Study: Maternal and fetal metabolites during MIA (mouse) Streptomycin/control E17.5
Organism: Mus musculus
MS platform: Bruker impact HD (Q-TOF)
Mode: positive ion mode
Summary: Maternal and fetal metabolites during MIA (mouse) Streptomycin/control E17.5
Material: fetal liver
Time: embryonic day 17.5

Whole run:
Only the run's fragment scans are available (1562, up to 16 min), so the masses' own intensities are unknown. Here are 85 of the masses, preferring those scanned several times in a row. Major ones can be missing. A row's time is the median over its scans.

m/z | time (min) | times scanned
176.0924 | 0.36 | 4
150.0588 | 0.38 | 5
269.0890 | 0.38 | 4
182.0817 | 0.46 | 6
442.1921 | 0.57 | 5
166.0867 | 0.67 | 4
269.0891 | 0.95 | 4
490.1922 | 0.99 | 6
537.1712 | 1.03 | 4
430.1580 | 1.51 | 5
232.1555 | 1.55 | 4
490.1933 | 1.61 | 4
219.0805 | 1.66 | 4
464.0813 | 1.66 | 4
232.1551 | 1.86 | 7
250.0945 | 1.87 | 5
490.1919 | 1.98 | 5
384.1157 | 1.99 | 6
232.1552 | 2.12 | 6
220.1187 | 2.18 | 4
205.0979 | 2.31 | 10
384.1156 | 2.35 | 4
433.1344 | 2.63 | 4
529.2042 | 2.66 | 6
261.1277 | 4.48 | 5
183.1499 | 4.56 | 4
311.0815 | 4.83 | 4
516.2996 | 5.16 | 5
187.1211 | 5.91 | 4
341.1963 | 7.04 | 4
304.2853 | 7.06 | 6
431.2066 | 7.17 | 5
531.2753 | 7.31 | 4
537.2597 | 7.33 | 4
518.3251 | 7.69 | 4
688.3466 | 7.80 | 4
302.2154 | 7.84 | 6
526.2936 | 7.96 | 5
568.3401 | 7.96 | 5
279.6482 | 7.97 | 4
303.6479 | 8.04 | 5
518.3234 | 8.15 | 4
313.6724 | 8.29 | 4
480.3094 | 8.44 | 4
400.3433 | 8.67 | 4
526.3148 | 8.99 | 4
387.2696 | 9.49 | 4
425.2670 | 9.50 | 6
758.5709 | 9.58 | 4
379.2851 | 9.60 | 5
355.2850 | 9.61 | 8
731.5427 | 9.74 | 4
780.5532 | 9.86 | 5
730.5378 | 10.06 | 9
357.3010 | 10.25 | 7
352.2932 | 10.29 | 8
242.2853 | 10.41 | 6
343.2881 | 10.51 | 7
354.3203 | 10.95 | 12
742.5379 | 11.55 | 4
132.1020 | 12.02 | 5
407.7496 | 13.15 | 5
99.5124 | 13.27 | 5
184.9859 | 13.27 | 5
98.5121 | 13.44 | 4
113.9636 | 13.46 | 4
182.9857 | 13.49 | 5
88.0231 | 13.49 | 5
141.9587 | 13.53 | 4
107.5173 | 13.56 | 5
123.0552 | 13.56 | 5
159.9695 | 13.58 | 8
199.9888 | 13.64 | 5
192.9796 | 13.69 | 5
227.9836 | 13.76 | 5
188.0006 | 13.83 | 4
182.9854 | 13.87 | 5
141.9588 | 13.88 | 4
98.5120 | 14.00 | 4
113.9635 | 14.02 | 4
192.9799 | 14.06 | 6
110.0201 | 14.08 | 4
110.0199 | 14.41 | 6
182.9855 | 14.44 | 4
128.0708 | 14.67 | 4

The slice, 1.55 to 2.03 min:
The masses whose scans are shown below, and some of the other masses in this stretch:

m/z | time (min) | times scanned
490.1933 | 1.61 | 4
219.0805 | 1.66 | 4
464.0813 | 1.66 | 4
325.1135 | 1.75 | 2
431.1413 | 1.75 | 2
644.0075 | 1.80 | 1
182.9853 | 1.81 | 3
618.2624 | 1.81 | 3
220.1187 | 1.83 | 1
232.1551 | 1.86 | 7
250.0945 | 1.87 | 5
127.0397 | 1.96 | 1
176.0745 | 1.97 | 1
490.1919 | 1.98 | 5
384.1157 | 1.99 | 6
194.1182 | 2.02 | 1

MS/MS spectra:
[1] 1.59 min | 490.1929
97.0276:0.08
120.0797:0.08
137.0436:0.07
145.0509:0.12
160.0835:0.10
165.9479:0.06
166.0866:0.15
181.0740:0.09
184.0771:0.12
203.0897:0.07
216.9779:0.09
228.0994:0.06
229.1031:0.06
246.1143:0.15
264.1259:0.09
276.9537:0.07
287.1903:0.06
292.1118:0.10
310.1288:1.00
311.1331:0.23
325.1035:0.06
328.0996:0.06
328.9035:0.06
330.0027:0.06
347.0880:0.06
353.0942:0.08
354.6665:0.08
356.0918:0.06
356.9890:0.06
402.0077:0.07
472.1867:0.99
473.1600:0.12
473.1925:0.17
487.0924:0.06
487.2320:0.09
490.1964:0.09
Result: Best ion formula, uncertain: C21H32NO12+.

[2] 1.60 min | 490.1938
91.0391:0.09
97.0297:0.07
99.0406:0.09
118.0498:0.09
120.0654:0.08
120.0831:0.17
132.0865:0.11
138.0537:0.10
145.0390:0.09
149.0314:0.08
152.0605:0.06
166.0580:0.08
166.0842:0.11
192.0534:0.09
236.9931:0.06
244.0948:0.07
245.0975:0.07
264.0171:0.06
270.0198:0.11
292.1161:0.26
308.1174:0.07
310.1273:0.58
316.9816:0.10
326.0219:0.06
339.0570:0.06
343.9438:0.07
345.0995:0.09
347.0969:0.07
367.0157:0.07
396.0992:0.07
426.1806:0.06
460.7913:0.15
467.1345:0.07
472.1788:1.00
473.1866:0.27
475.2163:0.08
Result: Best ion formula, uncertain: C21H32NO12+. A better scan would help confirm this.

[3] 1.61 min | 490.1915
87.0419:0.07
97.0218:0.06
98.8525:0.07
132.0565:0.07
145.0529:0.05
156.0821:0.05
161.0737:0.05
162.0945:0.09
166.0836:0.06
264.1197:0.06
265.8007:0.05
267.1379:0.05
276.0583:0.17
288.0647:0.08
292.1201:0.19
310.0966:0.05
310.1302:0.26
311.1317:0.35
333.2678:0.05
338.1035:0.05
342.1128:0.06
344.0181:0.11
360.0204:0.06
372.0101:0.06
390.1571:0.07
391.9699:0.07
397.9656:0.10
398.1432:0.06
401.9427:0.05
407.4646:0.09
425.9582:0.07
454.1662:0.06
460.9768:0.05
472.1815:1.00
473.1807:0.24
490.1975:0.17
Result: Best ion formula, uncertain: C21H32NO12+. A better scan would help confirm this. (p = 0.79).
Annotated peaks:
  156.0821 C11H10N+
  267.1379 C18H19O2+
  310.1302 C15H20NO6+
  390.1571 C20H24NO7+
  472.1815 C21H30NO11+
  490.1975 C21H32NO12+ (precursor)

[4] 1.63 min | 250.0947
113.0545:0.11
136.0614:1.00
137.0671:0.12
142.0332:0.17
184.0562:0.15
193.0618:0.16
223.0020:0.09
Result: Best ion formula, uncertain: C10H12N5O3+. A better scan would help confirm this. (p = 0.53).
Annotated peaks:
  136.0614 C5H6N5+
  193.0618 C9H9N2O3+

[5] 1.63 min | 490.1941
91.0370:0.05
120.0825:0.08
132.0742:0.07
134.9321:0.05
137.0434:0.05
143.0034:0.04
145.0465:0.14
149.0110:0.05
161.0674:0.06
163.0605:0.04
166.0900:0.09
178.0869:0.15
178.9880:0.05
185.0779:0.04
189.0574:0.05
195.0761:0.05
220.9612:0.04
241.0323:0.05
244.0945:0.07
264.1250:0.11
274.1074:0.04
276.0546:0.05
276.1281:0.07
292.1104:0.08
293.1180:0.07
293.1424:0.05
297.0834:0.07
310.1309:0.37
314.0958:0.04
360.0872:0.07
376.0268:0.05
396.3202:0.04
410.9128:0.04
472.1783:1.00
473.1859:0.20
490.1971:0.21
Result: Best ion formula, uncertain: C21H32NO12+. A better scan would help confirm this.

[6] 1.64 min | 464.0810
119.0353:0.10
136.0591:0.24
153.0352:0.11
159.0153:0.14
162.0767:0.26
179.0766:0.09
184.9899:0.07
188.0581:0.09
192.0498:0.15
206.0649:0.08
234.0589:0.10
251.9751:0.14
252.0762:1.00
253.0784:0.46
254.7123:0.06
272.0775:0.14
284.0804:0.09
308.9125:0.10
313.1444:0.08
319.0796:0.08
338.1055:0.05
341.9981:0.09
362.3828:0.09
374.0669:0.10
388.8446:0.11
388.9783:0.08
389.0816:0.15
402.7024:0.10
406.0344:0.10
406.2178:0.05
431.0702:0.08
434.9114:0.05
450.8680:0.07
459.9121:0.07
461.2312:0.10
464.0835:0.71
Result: The ion is C14H19N5O11P+.

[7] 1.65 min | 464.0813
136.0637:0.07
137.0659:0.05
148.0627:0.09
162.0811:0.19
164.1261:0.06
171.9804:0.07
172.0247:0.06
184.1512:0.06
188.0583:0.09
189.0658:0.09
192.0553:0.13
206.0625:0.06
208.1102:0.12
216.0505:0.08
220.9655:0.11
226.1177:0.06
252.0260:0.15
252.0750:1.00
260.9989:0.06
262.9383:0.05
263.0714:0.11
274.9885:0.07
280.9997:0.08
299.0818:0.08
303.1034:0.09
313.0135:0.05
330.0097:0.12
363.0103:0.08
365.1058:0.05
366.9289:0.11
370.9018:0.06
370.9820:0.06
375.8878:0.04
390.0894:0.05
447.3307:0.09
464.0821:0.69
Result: [M+H]+ of C14H18N5O11P, probably N(6)-(1,2-dicarboxyethyl)-AMP, O=C(O)CC(Nc1ncnc2c1ncn2C1OC(COP(=O)(O)O)C(O)C1O)C(=O)O. (p = 0.87).
Ranked candidates for C14H18N5O11P [M+H]+:
  87% N(6)-(1,2-dicarboxyethyl)-AMP, O=C(O)CC(Nc1ncnc2c1ncn2C1OC(COP(=O)(O)O)C(O)C1O)C(=O)O
  13% not listed
Annotated peaks:
  148.0627 C6H6N5+
  171.9804 C5H3NO4P+
  172.0247 C6H6NO5+
  189.0658 C10H9N2O2+
  252.0260 C9H6N3O6+
  252.0750 C7H15N3O5P+
  464.0821 C14H19N5O11P+ (precursor)

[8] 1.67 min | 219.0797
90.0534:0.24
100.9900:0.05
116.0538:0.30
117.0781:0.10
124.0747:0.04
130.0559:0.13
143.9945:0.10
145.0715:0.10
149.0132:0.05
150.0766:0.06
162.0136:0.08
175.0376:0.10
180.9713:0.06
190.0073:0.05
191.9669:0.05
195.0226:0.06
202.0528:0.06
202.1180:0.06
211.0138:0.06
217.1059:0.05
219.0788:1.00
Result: Best ion formula, uncertain: C8H15N2O3S+. The call may need more than this one scan.

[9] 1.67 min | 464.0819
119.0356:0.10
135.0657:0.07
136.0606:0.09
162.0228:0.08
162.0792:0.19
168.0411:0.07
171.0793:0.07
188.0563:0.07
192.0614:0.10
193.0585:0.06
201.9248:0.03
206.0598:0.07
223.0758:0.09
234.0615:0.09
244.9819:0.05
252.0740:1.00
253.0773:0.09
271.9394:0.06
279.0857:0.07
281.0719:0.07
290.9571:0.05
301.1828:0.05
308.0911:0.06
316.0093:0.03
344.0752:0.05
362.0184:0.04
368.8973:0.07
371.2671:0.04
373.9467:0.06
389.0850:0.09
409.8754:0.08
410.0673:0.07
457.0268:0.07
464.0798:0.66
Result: [M+H]+ of C14H18N5O11P: N(6)-(1,2-dicarboxyethyl)-AMP, O=C(O)CC(Nc1ncnc2c1ncn2C1OC(COP(=O)(O)O)C(O)C1O)C(=O)O. (p = 0.97).
Ranked candidates for C14H18N5O11P [M+H]+:
  97% N(6)-(1,2-dicarboxyethyl)-AMP, O=C(O)CC(Nc1ncnc2c1ncn2C1OC(COP(=O)(O)O)C(O)C1O)C(=O)O
  3% not listed
Annotated peaks:
  119.0356 C5H3N4+
  135.0657 C5H11O4+
  136.0606 C4H10NO4+
  168.0411 C6H6N3O3+
  192.0614 C5H10N3O5+
  234.0615 C8H12NO7+
  244.9819 C3H6N2O9P+
  279.0857 C8H16N4O5P+
  464.0798 C14H19N5O11P+ (precursor)

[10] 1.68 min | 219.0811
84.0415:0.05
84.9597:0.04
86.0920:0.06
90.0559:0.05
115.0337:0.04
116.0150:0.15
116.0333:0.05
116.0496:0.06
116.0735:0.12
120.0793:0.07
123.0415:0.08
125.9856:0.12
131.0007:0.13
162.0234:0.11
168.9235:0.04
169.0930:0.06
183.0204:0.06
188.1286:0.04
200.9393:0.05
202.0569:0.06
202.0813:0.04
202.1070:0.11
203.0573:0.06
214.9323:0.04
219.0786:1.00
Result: Low-mass fragments fit 90.0559 C3H8NO2+. No formula scored well. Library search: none.

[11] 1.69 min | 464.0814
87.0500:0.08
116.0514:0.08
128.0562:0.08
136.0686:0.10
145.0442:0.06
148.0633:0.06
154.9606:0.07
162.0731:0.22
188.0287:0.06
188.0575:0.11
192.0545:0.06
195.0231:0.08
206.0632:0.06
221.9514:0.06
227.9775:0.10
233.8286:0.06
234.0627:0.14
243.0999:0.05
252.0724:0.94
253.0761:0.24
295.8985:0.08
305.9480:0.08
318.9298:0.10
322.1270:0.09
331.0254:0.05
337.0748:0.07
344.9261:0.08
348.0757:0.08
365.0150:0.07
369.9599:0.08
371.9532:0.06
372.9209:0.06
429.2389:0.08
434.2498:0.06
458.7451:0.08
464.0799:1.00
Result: [M+H]+ of C14H18N5O11P, probably N(6)-(1,2-dicarboxyethyl)-AMP, O=C(O)CC(Nc1ncnc2c1ncn2C1OC(COP(=O)(O)O)C(O)C1O)C(=O)O. (p = 0.82).
Ranked candidates for C14H18N5O11P [M+H]+:
  82% N(6)-(1,2-dicarboxyethyl)-AMP, O=C(O)CC(Nc1ncnc2c1ncn2C1OC(COP(=O)(O)O)C(O)C1O)C(=O)O
  18% not listed
Annotated peaks:
  188.0575 C8H6N5O+
  192.0545 C5H11N3O3P+
  234.0627 C9H8N5O3+
  464.0799 C14H19N5O11P+ (precursor)

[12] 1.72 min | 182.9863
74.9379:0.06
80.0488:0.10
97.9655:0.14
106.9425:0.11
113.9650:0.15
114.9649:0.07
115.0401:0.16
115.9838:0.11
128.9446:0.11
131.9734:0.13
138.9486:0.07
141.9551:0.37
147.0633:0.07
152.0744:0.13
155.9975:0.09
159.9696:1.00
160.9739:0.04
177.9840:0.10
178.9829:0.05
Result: Reads as inorganic or metal-containing ion. (p = 0.80)

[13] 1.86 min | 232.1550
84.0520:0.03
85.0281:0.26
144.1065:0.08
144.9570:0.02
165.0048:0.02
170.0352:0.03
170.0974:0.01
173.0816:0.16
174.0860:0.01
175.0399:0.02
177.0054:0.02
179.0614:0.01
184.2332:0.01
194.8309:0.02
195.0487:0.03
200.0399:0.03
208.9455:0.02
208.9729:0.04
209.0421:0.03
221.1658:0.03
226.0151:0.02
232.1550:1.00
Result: The ion is C11H22NO4+. (p = 0.99). Likely class: Fatty Acyls.
Annotated peaks:
  85.0281 C4H5O2+
  173.0816 C8H13O4+
  232.1550 C11H22NO4+ (precursor)

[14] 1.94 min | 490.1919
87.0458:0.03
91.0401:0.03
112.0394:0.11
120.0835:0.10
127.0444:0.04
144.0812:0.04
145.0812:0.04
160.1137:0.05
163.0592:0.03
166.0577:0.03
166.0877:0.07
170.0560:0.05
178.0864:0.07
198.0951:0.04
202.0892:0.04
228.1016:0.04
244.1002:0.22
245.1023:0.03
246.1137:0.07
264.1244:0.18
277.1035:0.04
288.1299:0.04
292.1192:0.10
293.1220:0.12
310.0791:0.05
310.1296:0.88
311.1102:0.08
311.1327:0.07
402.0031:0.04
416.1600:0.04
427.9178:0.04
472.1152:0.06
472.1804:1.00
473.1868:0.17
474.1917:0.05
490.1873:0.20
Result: C21H32NO12+; most likely C21H31NO12 as [M+H]+. No structure assigned. (p = 0.95).
Annotated peaks:
  112.0394 C5H6NO2+
  144.0812 C10H10N+
  178.0864 C10H12NO2+
  246.1137 C14H16NO3+
  264.1244 C14H18NO4+
  292.1192 C15H18NO5+
  310.1296 C15H20NO6+
  472.1804 C21H30NO11+
  490.1873 C21H32NO12+ (precursor)

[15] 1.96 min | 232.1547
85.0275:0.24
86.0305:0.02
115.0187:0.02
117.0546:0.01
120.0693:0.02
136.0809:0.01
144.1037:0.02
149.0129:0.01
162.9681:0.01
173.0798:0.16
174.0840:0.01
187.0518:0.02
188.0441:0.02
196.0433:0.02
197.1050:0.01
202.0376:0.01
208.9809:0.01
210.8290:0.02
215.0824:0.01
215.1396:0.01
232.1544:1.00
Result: [M+H]+ of CAR 4:0, C11H21NO4 (rule-based lipid annotation).
Annotated peaks:
  117.0546 C5H9O3+
  232.1544 C11H22NO4+ (precursor)

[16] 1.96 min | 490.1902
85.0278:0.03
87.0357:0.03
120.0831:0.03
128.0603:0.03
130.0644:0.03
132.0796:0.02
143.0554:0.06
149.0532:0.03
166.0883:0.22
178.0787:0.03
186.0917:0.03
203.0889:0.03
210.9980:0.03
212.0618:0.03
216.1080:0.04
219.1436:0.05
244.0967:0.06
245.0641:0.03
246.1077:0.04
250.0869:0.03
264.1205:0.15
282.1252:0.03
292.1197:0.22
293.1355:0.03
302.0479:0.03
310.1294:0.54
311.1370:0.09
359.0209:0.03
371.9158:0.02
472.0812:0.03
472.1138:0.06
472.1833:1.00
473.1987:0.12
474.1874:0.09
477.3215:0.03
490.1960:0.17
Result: C21H32NO12+; most likely C21H31NO12 as [M+H]+. No structure assigned. (p = 0.94).
Annotated peaks:
  244.0967 C14H14NO3+
  292.1197 C15H18NO5+
  310.1294 C15H20NO6+
  472.1833 C21H30NO11+
  490.1960 C21H32NO12+ (precursor)

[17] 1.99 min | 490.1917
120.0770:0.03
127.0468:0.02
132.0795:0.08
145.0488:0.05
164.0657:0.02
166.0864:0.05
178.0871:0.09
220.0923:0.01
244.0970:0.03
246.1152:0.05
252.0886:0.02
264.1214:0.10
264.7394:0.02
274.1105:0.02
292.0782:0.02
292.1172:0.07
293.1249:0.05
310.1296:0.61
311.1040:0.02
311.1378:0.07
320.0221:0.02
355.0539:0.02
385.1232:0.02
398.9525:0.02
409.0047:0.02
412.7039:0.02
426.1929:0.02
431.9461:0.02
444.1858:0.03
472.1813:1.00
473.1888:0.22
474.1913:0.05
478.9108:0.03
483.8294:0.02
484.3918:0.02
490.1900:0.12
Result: C21H32NO12+; most likely C21H31NO12 as [M+H]+. No structure assigned. (p = 0.97).
Annotated peaks:
  166.0864 C9H12NO2+
  178.0871 C10H12NO2+
  292.1172 C15H18NO5+
  293.1249 C12H21O8+
  310.1296 C15H20NO6+
  472.1813 C21H30NO11+
  473.1888 C21H31NO11+•
  490.1900 C21H32NO12+ (precursor)

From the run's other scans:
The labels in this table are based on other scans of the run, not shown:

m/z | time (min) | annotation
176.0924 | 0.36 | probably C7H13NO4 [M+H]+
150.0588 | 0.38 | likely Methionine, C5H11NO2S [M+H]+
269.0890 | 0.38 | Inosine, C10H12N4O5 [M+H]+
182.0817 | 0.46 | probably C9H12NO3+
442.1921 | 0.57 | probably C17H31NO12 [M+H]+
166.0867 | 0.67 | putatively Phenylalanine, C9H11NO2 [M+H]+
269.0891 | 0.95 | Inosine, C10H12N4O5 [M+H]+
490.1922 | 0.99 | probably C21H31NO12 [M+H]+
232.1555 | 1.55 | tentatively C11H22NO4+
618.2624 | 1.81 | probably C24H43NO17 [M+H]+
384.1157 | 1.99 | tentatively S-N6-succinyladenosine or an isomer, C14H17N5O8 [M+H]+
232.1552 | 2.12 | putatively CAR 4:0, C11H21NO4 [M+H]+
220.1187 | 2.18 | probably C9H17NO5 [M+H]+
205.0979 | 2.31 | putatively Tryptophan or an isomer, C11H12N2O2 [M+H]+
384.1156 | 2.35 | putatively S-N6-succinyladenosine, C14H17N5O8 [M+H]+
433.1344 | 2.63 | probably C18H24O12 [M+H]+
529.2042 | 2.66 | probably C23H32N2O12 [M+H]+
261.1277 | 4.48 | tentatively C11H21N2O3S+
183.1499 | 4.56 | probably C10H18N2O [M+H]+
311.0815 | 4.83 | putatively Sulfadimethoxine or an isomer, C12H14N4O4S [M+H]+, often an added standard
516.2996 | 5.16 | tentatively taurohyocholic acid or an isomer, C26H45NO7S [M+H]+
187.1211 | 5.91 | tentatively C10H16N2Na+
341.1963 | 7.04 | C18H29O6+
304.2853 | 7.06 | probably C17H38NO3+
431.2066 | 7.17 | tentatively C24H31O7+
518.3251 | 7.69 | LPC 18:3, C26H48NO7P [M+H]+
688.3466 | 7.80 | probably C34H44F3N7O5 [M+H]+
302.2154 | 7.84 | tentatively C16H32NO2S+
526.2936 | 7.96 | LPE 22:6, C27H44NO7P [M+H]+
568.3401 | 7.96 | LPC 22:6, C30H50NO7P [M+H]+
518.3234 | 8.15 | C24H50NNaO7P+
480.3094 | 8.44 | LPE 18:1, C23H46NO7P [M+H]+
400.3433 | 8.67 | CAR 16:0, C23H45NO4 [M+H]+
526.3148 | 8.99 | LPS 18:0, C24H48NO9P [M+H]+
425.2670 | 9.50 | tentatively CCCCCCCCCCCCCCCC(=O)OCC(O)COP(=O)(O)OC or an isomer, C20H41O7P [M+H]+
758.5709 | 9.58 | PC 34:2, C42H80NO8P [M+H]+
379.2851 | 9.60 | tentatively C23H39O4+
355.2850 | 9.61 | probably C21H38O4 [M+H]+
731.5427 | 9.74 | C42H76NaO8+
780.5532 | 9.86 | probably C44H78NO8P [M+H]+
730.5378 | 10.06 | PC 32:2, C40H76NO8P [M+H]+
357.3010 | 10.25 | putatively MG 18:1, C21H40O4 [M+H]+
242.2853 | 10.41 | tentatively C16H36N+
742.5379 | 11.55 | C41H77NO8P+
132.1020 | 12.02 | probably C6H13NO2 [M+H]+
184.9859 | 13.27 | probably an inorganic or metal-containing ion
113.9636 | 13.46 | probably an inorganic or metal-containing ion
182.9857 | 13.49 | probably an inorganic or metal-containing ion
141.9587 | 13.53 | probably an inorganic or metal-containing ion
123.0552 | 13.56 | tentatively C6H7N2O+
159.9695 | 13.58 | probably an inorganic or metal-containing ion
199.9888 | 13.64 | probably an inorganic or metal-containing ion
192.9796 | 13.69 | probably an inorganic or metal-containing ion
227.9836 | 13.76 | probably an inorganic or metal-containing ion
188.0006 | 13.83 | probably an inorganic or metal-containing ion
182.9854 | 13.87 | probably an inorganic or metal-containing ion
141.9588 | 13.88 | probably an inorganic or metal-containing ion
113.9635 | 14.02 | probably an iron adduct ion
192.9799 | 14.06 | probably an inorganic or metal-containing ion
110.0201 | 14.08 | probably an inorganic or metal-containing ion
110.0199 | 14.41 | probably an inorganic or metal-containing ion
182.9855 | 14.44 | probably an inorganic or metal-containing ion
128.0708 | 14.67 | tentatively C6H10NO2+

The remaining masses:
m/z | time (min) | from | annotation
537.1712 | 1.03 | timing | probably [2M+H]+ of the molecule that gives 269.0891 (Inosine)
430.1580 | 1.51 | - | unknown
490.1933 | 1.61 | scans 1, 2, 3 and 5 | tentatively C21H32NO12+
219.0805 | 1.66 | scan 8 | tentatively C8H15N2O3S+
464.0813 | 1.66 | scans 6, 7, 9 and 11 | likely N(6)-(1,2-dicarboxyethyl)-AMP, C14H18N5O11P [M+H]+
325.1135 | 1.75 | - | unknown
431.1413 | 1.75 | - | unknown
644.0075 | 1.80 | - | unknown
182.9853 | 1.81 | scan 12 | probably an inorganic or metal-containing ion
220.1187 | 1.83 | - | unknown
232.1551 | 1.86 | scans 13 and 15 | CAR 4:0, C11H21NO4 [M+H]+
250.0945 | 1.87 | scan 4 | tentatively C10H12N5O3+
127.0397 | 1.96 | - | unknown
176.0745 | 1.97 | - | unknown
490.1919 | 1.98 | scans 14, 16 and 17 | probably C21H31NO12 [M+H]+
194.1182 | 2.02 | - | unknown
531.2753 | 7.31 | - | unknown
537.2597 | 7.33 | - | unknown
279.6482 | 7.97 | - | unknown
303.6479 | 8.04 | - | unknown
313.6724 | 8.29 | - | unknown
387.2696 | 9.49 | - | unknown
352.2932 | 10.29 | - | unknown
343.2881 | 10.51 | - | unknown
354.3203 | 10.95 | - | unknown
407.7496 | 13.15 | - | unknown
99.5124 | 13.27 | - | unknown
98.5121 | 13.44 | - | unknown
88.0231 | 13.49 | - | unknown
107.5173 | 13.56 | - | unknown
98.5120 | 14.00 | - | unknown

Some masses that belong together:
- At 0.95 min, 2 masses probably come from one molecule, Inosine (C10H12N4O5): 269.0891 [M+H]+ and 537.1712 [2M+H]+.